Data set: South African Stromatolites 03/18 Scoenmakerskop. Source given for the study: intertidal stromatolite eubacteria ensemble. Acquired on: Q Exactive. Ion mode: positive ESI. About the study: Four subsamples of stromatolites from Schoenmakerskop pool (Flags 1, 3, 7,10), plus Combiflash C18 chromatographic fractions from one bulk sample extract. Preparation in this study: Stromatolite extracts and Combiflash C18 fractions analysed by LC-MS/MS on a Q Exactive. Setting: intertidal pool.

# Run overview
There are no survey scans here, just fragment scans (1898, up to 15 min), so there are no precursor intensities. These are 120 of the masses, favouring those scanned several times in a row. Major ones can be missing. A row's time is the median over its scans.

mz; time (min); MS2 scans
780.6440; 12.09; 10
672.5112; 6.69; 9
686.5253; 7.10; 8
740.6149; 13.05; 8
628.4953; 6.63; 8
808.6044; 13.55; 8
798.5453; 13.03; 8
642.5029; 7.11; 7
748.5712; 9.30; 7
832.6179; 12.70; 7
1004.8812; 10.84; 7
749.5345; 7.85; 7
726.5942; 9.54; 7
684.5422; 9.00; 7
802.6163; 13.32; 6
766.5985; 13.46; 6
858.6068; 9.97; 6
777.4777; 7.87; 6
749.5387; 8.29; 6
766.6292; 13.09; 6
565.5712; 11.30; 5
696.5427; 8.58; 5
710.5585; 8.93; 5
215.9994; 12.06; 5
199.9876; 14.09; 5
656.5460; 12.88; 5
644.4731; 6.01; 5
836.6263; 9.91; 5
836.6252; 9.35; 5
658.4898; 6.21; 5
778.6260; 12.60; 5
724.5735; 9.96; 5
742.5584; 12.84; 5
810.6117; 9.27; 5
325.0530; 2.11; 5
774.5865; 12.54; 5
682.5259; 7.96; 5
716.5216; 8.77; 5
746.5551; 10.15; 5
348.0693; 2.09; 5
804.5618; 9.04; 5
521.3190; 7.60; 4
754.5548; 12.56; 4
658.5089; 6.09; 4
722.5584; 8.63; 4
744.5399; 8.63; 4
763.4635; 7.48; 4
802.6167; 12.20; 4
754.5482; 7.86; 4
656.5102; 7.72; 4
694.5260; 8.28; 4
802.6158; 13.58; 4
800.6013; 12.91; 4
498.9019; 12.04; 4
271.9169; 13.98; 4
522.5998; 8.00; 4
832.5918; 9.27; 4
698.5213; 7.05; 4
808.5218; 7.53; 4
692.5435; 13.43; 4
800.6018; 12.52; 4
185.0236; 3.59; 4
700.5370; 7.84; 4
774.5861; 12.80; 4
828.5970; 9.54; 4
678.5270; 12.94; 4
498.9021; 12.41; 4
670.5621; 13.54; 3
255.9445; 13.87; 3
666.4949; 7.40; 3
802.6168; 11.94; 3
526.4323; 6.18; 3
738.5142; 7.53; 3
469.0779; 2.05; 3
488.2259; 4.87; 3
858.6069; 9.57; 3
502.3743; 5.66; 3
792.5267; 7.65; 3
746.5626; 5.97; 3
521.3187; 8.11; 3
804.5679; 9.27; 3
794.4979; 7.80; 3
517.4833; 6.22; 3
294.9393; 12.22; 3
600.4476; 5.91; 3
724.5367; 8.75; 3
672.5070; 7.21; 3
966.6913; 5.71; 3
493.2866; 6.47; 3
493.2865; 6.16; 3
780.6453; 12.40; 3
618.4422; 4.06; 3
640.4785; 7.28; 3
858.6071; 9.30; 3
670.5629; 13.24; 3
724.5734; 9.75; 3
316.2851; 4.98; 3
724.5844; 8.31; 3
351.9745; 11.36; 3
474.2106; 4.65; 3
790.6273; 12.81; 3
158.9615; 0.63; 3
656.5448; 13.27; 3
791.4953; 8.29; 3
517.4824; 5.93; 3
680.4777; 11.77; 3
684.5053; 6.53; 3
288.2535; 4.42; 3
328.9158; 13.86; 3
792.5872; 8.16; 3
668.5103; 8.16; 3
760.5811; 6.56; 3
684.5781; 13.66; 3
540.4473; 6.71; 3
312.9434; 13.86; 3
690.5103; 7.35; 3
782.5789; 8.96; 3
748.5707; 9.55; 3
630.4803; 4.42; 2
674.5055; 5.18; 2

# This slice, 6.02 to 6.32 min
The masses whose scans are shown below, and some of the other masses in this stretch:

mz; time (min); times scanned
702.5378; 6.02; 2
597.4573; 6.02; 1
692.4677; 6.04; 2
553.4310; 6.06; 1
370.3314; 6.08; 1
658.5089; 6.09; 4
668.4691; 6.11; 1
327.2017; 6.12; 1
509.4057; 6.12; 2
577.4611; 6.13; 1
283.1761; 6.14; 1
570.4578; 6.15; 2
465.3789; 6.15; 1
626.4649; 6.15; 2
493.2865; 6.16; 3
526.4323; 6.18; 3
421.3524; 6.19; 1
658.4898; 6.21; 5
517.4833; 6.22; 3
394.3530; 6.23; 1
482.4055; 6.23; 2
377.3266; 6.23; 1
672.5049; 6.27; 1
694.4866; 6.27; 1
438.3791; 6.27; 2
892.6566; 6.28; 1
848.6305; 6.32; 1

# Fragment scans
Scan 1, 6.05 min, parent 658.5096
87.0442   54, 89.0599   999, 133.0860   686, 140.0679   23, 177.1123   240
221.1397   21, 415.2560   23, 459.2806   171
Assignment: Ion C33H72NO11+, likely [M+NH4]+ of C33H68O11; structure open.
Possible structures for C33H68O11 [M+NH4]+ (probability): 0.23 C13-Alcohol-10-ethoxylate, CCCCCCCCCCCCCOCCOCCOCCOCCOCCOCCOCCOCCOCCOCCO | 0.20 CCCCCCCCCCCC(C)OCCOCCOCCOCCOCCOCCOCCOCCOCCOCCO | 0.05 CC(C)CCCCCCCCCCOCCOCCOCCOCCOCCOCCOCCOCCOCCOCCO | 0.52 other

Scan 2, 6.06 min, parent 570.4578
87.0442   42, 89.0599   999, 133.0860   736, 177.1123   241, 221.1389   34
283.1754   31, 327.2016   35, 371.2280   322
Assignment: Ion C29H64NO9+, likely [M+NH4]+ of C29H60O9; structure open. Likely class: Organooxygen compounds.
Possible structures for C29H60O9 [M+NH4]+ (probability): 0.26 CCCCCCCCCCCC(C)OCCOCCOCCOCCOCCOCCOCCOCCO | 0.14 CCCCCCCCCCCCCOCCOCCOCCOCCOCCOCCOCCOCCO | 0.04 CCCCCCCCCCC(CC)OCCOCCOCCOCCOCCOCCOCCOCCO (in silico) | 0.03 CCCCCCC(CCCCCC)OCCOCCOCCOCCOCCOCCOCCOCCO (in silico) | 0.53 other

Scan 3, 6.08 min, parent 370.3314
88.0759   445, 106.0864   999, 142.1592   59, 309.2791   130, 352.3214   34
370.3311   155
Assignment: Lipid FA 18:1 amide of diethanolamine (C22H43NO3, [M+H]+); chains and positions are not fixed.

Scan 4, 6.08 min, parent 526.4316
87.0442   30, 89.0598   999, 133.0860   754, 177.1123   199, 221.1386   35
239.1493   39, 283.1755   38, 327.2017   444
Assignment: Ion C27H60NO8+, likely [M+NH4]+ of C27H56O8; structure open. Likely class: Organooxygen compounds.
Possible structures for C27H56O8 [M+NH4]+ (probability): 0.19 CCCCCCCCCCCCCOCCOCCOCCOCCOCCOCCOCCO | 0.10 CCCCCCCCCCCC(C)OCCOCCOCCOCCOCCOCCOCCO (in silico) | 0.71 other

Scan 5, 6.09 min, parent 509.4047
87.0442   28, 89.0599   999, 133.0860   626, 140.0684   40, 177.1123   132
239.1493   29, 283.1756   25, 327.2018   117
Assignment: Elutes with scan 4, and the two masses fit one molecule, C27H56O8, as [M+NH4]+ there and [M+H]+ here. That would make the ion C27H57O8+.
Possible structures for C27H56O8 [M+H]+ (probability): 0.17 CCCCCCCCCCCCCOCCOCCOCCOCCOCCOCCOCCO | 0.08 CCCCCCCCCCCC(C)OCCOCCOCCOCCOCCOCCOCCO (in silico) | 0.04 CC(C)CCCCCCCCCCOCCOCCOCCOCCOCCOCCOCCO | 0.71 other

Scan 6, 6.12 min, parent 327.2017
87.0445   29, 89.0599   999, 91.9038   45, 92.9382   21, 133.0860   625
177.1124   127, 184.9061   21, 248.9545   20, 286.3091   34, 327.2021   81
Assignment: heptaethylene glycol, OCCOCCOCCOCCOCCOCCOCCO or a close isomer (C14H30O8, [M+H]+).
Possible structures for C14H30O8 [M+H]+ (probability): 0.24 heptaethylene glycol, OCCOCCOCCOCCOCCOCCOCCO | 0.76 other

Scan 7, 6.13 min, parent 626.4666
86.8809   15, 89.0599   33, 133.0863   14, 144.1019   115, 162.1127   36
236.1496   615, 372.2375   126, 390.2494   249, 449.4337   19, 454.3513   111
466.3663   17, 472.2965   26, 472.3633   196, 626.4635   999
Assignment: Best ion formula, uncertain: C35H64NO8+. This ion alone may not settle the call.

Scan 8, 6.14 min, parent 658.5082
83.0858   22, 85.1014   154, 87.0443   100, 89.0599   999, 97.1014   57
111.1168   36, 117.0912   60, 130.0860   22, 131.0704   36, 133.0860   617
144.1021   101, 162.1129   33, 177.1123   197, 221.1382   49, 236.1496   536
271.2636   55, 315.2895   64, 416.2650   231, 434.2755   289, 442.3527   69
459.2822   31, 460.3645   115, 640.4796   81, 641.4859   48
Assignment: Best ion formula, uncertain: C33H72NO11+. Likely class: Organooxygen compounds. This scan alone may not settle the call.

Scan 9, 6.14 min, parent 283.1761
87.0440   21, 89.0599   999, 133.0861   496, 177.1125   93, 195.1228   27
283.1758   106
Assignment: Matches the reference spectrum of Hexaethylene glycol. Formula C12H26O7, ion [M+H]+, structure OCCOCCOCCOCCOCCOCCO.

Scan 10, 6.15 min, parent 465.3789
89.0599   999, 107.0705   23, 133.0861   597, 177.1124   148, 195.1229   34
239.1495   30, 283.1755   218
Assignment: Ion C25H53O7+, likely [M+H]+ of C25H52O7; structure open.
Possible structures for C25H52O7 [M+H]+ (probability): 0.18 CCCCCCCCCCCCCOCCOCCOCCOCCOCCOCCO | 0.09 CCCCCCCCCCCC(C)OCCOCCOCCOCCOCCOCCO (in silico) | 0.73 other

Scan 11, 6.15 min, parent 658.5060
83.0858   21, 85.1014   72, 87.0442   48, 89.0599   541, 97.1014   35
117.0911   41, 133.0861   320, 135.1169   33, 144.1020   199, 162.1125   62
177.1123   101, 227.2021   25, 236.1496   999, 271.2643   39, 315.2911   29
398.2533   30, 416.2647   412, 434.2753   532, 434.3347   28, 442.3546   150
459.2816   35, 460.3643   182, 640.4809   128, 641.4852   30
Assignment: Fragments with one fitting formula: 162.1125 C7H16NO3+, 144.1020 C7H14NO2+, 133.0861 C6H13O3+, 89.0599 C4H9O2+, 85.1014 C6H13+. No confident formula. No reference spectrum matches.

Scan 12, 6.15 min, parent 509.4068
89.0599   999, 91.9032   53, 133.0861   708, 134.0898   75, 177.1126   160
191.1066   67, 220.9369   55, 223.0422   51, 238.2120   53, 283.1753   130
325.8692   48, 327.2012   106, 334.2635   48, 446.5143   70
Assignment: Comes out with scan 4, and together they fit one molecule, C27H56O8, as [M+NH4]+ there and [M+H]+ here. The ion is then C27H57O8+.
Possible structures for C27H56O8 [M+H]+ (probability): 0.17 CCCCCCCCCCCCCOCCOCCOCCOCCOCCOCCOCCO | 0.08 CCCCCCCCCCCC(C)OCCOCCOCCOCCOCCOCCOCCO (in silico) | 0.04 CC(C)CCCCCCCCCCOCCOCCOCCOCCOCCOCCOCCO | 0.71 other

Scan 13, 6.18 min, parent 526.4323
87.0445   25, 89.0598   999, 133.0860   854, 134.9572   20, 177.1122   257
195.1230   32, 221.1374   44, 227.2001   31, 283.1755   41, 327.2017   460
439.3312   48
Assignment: Ion C27H60NO8+, likely [M+NH4]+ of C27H56O8; structure open.
Possible structures for C27H56O8 [M+NH4]+ (probability): 0.19 CCCCCCCCCCCCCOCCOCCOCCOCCOCCOCCOCCO | 0.10 CCCCCCCCCCCC(C)OCCOCCOCCOCCOCCOCCOCCO (in silico) | 0.71 other

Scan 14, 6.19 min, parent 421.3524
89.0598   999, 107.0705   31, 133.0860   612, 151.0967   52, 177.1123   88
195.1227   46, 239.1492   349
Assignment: Peaks explained: 239.1492 C10H23O6+, 195.1227 C8H19O5+, 151.0967 C6H15O4+. Ion C23H49O6+, likely [M+H]+ of C23H48O6; structure open.
Possible structures for C23H48O6 [M+H]+ (probability): 0.16 2-[2-[2-[2-(2-tridecoxyethoxy)ethoxy]ethoxy]ethoxy]ethanol, CCCCCCCCCCCCCOCCOCCOCCOCCOCCO | 0.08 CCCCCCCCCCCC(C)OCCOCCOCCOCCOCCO (in silico) | 0.76 other

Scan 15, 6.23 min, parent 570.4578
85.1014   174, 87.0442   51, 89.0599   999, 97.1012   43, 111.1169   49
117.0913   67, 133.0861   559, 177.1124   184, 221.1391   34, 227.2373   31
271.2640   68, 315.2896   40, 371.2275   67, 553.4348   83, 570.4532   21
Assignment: Peaks explained: 177.1124 C8H17O4+, 133.0861 C6H13O3+, 89.0599 C4H9O2+, 85.1014 C6H13+. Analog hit: Polidocanol | CCCCCCCCCCCCOCCOCCOCCOCCOCCOCCOCCOCCOCCO | [M+NH4]+ | delta -30.0106 | -CH2O. 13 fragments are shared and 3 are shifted. Ion C29H64NO9+, neutral C29H60O9. The formula is firmer than the structure.

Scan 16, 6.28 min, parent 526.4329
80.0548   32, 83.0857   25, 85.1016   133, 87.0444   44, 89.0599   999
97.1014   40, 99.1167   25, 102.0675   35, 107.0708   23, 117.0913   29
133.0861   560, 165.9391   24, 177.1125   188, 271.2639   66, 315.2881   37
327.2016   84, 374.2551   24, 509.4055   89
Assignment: Ion C27H60NO8+, likely [M+NH4]+ of C27H56O8; structure open. Likely class: Organooxygen compounds.
Possible structures for C27H56O8 [M+NH4]+ (probability): 0.19 CCCCCCCCCCCCCOCCOCCOCCOCCOCCOCCOCCO | 0.10 CCCCCCCCCCCC(C)OCCOCCOCCOCCOCCOCCOCCO (in silico) | 0.71 other

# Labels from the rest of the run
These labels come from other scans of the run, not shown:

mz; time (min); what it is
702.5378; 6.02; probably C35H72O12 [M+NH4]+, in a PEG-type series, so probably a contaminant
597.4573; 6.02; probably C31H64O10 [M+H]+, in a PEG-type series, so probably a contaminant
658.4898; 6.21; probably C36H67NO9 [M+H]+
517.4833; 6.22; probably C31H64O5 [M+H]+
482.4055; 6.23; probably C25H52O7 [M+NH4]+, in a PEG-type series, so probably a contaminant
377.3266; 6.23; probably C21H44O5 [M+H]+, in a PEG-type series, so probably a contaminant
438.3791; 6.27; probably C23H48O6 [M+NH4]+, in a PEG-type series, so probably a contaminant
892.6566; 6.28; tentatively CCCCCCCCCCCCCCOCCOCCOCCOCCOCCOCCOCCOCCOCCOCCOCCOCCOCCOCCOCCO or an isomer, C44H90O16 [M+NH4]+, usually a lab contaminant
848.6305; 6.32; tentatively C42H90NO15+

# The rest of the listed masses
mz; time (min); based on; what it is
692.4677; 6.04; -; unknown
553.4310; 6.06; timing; probably [M+H]+ of the molecule that gives 570.4578 (C29H60O9), in a PEG-type series, so probably a contaminant
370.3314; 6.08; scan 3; FA 18:1 amide of diethanolamine, C22H43NO3 [M+H]+, usually a lab contaminant
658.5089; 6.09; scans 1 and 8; probably C33H68O11 [M+NH4]+
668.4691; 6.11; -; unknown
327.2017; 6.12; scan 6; heptaethylene glycol or an isomer, C14H30O8 [M+H]+, usually a lab contaminant
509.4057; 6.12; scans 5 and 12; probably C27H56O8 [M+H]+, in a PEG-type series, so probably a contaminant
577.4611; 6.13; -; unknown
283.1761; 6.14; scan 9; putatively Hexaethylene glycol, C12H26O7 [M+H]+, usually a lab contaminant
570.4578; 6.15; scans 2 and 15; probably C29H60O9 [M+NH4]+, in a PEG-type series, so probably a contaminant
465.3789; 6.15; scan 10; probably C25H52O7 [M+H]+, in a PEG-type series, so probably a contaminant
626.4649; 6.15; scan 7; tentatively C35H64NO8+
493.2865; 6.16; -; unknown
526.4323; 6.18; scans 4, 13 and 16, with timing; probably [M+NH4]+ of the molecule that gives 509.4057 (C27H56O8), in a PEG-type series, so probably a contaminant
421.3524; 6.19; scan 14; probably C23H48O6 [M+H]+, in a PEG-type series, so probably a contaminant
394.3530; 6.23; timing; probably [M+NH4]+ of the molecule that gives 377.3266 (C21H44O5), in a PEG-type series, so probably a contaminant
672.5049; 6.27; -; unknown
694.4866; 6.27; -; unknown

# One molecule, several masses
- At 6.12 min, 2 masses probably come from one molecule, C27H56O8, in a PEG-type series, so probably a contaminant: 509.4057 [M+H]+ and 526.4323 [M+NH4]+.
- At 6.15 min, 2 masses probably come from one molecule, C29H60O9, in a PEG-type series, so probably a contaminant: 570.4578 [M+NH4]+ and 553.4310 [M+H]+.
- At 6.23 min, 2 masses probably come from one molecule, C21H44O5, in a PEG-type series, so probably a contaminant: 377.3266 [M+H]+ and 394.3530 [M+NH4]+.